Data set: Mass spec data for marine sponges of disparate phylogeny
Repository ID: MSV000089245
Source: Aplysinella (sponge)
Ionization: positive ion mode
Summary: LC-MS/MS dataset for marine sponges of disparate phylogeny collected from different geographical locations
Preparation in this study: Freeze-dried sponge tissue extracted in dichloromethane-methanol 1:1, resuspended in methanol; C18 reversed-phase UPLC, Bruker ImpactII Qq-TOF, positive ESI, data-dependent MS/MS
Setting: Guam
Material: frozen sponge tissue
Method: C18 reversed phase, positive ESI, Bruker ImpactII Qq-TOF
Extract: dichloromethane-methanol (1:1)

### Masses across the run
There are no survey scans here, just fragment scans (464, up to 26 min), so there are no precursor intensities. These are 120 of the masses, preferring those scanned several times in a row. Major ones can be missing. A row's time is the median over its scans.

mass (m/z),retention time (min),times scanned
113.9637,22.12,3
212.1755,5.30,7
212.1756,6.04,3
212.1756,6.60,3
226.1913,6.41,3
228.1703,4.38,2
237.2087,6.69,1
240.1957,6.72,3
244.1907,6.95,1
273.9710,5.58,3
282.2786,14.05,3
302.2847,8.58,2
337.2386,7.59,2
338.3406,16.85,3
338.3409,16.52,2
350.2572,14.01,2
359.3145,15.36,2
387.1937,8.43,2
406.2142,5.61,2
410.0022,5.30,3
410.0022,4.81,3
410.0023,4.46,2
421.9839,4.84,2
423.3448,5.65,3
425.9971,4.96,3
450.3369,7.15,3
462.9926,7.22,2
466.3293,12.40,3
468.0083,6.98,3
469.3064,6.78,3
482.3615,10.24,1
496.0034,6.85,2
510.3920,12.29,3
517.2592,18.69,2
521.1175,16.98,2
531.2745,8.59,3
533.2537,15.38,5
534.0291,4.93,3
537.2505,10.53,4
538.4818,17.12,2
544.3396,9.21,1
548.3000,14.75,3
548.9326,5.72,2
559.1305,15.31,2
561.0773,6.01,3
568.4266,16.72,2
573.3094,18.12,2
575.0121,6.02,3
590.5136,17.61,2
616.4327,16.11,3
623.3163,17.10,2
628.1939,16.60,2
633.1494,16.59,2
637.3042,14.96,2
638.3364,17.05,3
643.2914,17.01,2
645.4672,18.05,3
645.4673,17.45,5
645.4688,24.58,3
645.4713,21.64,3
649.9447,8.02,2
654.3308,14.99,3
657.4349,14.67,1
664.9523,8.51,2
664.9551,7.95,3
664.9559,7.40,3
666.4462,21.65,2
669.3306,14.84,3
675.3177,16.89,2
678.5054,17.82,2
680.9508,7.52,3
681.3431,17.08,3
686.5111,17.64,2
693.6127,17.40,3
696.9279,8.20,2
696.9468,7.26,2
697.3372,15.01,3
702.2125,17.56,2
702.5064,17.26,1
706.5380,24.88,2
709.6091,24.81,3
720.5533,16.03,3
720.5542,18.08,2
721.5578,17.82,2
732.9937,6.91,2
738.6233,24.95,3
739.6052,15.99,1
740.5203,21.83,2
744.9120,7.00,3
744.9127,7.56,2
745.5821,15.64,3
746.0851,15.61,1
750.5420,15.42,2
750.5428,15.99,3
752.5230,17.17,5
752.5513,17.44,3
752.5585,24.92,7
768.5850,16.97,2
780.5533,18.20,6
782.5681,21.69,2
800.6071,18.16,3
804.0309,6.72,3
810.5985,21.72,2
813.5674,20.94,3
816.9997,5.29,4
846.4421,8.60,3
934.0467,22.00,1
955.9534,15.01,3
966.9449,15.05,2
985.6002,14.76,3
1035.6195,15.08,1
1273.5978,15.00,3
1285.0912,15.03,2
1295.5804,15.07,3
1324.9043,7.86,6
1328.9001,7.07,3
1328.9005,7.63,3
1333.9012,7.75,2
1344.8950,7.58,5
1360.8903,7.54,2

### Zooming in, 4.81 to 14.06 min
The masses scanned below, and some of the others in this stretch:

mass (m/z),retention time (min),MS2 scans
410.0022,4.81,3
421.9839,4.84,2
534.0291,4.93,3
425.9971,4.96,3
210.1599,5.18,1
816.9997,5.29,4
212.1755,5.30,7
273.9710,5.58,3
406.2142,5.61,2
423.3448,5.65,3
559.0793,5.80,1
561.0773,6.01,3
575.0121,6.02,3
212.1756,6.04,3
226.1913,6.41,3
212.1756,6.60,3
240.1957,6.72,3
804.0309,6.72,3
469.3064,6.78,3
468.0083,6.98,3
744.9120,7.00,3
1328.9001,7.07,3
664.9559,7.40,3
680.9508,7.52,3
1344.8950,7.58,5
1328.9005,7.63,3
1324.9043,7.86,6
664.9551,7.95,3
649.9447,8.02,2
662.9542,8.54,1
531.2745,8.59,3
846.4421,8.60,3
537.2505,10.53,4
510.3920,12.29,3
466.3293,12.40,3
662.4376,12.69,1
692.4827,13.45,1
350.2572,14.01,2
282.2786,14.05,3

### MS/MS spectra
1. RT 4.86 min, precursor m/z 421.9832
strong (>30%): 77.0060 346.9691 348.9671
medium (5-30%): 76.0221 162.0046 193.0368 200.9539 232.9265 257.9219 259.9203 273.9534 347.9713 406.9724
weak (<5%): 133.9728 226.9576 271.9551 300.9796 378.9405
Likely inorganic or metal-containing ion. Estimated probability 0.80.

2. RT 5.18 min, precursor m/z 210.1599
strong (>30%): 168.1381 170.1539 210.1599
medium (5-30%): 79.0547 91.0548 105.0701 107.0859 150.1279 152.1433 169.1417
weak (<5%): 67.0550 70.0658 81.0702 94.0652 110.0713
Likely formula C11H19N3O ([M+H]+, ion C11H20N3O+). Estimated probability 0.84.
Peaks:
67.0550: C5H7+
70.0658: C4H8N+
79.0547: C6H7+
81.0702: C6H9+
91.0548: C7H7+
94.0652: C6H8N+
105.0701: C8H9+
107.0859: C8H11+
110.0713: C5H8N3+
150.1279: C10H16N+ loss of CH4N2O
152.1433: C10H18N+ loss of CH2N2O
168.1381: C10H18NO+ loss of CH2N2
170.1539: C10H20NO+ loss of CN2
210.1599: C11H20N3O+ precursor

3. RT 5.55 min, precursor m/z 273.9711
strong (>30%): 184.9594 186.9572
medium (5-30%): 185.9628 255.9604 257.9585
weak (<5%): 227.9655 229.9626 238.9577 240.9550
Likely inorganic or metal-containing ion. Estimated probability 0.80.

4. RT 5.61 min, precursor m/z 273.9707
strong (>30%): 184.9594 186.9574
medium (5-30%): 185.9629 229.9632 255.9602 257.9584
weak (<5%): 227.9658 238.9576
Likely inorganic or metal-containing ion. Estimated probability 0.80.

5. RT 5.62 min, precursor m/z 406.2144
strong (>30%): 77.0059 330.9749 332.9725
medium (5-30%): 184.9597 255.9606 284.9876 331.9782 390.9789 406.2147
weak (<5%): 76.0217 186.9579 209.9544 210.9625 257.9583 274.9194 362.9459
Tentative composition C23H33ClNO3+. A better scan would help confirm this. Some main peaks are unassigned, so the spectrum may be mixed.

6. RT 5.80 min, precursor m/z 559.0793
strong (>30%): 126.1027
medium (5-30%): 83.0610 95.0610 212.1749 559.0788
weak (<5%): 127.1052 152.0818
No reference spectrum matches. Formula: undetermined. Small ions: 95.0610 C5H7N2+, 83.0610 C4H7N2+.

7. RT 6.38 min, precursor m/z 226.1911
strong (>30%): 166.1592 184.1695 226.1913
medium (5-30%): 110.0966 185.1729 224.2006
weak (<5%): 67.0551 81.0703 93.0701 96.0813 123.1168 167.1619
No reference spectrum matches. Formula: undetermined. Small ions: 166.1592 C11H20N+, 123.1168 C9H15+, 110.0966 C7H12N+, 96.0813 C6H10N+, 93.0701 C7H9+, 81.0703 C6H9+, 67.0551 C5H7+.

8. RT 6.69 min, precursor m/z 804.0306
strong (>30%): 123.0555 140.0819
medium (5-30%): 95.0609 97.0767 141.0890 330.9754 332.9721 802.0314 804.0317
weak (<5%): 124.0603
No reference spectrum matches. Formula: undetermined. Small ions: 97.0767 C5H9N2+, 95.0609 C5H7N2+.

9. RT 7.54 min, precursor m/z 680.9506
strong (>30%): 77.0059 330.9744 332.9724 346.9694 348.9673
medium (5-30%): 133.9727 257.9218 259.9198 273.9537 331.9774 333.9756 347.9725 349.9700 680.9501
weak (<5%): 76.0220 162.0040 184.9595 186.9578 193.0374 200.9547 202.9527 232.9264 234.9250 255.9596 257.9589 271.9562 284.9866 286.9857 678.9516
Likely inorganic or metal-containing ion. Estimated probability 0.80.

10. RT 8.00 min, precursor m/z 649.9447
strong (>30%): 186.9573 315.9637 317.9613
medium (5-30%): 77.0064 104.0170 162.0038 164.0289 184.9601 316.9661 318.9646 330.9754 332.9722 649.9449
Likely inorganic or metal-containing ion. Estimated probability 0.80.

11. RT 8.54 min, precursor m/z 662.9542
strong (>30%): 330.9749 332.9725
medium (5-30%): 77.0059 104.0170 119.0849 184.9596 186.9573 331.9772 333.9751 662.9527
[M+H]+ of C22H24Br2N4O6S2; best candidate, uncertain: O=C(NCCSSCCNC(=O)C(Cc1ccc(O)c(Br)c1)=NO)C(Cc1ccc(O)c(Br)c1)=NO. Estimated probability 0.63.
Peaks:
77.0059: C2H5OS+
104.0170: C3H6NOS+
119.0849: C9H11+
662.9527: C22H25Br2N4O6S2+ precursor
Chance of each structure for C22H24Br2N4O6S2 [M+H]+:
0.63 O=C(NCCSSCCNC(=O)C(Cc1ccc(O)c(Br)c1)=NO)C(Cc1ccc(O)c(Br)c1)=NO
0.37 other

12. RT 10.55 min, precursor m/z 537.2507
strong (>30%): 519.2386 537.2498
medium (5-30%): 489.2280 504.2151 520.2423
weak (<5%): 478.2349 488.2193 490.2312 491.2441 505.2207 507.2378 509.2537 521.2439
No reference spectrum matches. Candidate ion formulas, none certain: C31H37O8+ 0.57. Under C31H37O8+: assigned ions: 519.2386 C31H35O7+, 509.2537 C30H37O7+, 507.2378 C30H35O7+, 491.2441 C30H35O6+, 489.2280 C30H33O6+. Neutral losses: H2O to 519.2386, CO to 509.2537.

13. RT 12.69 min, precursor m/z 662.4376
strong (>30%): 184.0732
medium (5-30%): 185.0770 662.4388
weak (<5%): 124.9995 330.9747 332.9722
Probably PS O-28:2, C34H64NO9P, as [M+H]+. Estimated probability 0.74.
Peaks:
124.9995: C2H6O4P+
184.0732: C5H15NO4P+
662.4388: C34H65NO9P+ precursor

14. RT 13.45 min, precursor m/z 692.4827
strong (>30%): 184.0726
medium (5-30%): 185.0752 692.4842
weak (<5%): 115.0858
Tentative composition C36H71NO9P+. Estimated probability 0.82. Likely class: Glycerophospholipids. A better scan would help confirm this.
Peaks:
184.0726: C5H15NO4P+
692.4842: C36H71NO9P+ precursor

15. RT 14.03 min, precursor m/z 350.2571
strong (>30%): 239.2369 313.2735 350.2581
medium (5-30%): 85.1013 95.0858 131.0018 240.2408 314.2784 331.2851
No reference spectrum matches. Formula: undetermined. Small ions: 95.0858 C7H11+, 85.1013 C6H13+.

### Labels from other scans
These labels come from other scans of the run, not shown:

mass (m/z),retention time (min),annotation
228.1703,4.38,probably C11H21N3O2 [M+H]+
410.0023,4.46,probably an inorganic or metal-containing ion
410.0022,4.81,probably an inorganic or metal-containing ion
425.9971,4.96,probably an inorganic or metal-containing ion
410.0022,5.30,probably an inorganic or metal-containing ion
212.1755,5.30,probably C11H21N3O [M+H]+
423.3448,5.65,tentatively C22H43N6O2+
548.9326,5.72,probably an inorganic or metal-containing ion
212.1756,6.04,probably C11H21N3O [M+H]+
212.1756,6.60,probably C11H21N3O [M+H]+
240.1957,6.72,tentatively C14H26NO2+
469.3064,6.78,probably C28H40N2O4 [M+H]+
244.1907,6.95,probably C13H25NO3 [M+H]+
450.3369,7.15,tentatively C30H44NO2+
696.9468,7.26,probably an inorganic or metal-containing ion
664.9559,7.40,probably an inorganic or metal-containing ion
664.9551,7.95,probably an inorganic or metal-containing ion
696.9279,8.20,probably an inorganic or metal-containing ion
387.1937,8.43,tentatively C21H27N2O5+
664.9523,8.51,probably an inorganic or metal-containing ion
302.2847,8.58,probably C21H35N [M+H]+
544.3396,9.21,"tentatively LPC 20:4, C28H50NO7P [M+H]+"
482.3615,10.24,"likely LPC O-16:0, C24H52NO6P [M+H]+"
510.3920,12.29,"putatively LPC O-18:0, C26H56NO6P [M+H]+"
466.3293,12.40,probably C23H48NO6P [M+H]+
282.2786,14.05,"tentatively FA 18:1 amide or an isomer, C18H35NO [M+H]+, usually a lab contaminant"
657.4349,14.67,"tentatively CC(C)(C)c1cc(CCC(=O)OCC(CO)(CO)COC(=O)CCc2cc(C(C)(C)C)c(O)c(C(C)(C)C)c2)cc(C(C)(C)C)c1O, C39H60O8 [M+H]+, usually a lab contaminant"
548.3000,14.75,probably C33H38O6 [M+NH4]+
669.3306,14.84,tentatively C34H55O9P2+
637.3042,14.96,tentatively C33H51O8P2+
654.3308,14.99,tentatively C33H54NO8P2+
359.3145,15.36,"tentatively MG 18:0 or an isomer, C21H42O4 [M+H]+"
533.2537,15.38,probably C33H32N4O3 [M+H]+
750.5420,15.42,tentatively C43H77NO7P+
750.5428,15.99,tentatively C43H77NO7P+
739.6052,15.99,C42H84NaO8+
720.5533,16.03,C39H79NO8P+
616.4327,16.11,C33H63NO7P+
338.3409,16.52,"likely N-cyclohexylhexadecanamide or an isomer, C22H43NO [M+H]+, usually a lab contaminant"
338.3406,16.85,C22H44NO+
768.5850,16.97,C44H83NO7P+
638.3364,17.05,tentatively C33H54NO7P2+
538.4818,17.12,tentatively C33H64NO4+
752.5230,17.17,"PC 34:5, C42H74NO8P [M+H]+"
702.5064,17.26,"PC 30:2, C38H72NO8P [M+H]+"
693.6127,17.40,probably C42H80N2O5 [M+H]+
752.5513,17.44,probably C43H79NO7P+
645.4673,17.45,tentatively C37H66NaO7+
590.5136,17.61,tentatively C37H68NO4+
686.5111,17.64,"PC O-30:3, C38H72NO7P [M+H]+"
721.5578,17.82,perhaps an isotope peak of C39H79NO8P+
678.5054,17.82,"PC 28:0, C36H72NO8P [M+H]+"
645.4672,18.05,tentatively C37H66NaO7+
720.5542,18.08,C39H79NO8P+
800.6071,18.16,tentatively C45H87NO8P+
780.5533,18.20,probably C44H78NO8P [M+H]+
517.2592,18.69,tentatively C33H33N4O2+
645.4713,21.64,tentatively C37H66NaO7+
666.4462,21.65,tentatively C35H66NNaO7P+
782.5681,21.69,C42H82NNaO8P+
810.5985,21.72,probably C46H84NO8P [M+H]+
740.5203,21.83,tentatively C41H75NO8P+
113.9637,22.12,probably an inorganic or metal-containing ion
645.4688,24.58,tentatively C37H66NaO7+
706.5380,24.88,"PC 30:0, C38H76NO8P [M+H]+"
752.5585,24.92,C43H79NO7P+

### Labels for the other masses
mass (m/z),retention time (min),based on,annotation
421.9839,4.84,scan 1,probably an inorganic or metal-containing ion
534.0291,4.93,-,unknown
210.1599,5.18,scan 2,probably C11H19N3O [M+H]+
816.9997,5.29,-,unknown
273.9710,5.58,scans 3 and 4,probably an inorganic or metal-containing ion
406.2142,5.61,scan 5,tentatively C23H33ClNO3+ (the spectrum may be mixed)
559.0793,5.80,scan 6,unknown
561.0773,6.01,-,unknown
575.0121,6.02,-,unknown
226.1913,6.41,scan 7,unknown
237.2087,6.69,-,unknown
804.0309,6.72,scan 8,unknown
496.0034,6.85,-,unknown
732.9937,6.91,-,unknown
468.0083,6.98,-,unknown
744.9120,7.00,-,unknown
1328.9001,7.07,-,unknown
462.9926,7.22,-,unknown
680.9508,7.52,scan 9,probably an inorganic or metal-containing ion
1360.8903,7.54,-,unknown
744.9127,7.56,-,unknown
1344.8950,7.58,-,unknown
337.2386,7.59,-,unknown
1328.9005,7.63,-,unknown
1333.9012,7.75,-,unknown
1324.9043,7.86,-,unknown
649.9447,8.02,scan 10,probably an inorganic or metal-containing ion
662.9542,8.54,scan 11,"tentatively O=C(NCCSSCCNC(=O)C(Cc1ccc(O)c(Br)c1)=NO)C(Cc1ccc(O)c(Br)c1)=NO, C22H24Br2N4O6S2 [M+H]+"
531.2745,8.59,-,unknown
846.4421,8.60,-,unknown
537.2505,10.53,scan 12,unknown
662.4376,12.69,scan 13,"likely PS O-28:2, C34H64NO9P [M+H]+"
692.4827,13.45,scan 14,tentatively C36H71NO9P+
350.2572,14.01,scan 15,unknown
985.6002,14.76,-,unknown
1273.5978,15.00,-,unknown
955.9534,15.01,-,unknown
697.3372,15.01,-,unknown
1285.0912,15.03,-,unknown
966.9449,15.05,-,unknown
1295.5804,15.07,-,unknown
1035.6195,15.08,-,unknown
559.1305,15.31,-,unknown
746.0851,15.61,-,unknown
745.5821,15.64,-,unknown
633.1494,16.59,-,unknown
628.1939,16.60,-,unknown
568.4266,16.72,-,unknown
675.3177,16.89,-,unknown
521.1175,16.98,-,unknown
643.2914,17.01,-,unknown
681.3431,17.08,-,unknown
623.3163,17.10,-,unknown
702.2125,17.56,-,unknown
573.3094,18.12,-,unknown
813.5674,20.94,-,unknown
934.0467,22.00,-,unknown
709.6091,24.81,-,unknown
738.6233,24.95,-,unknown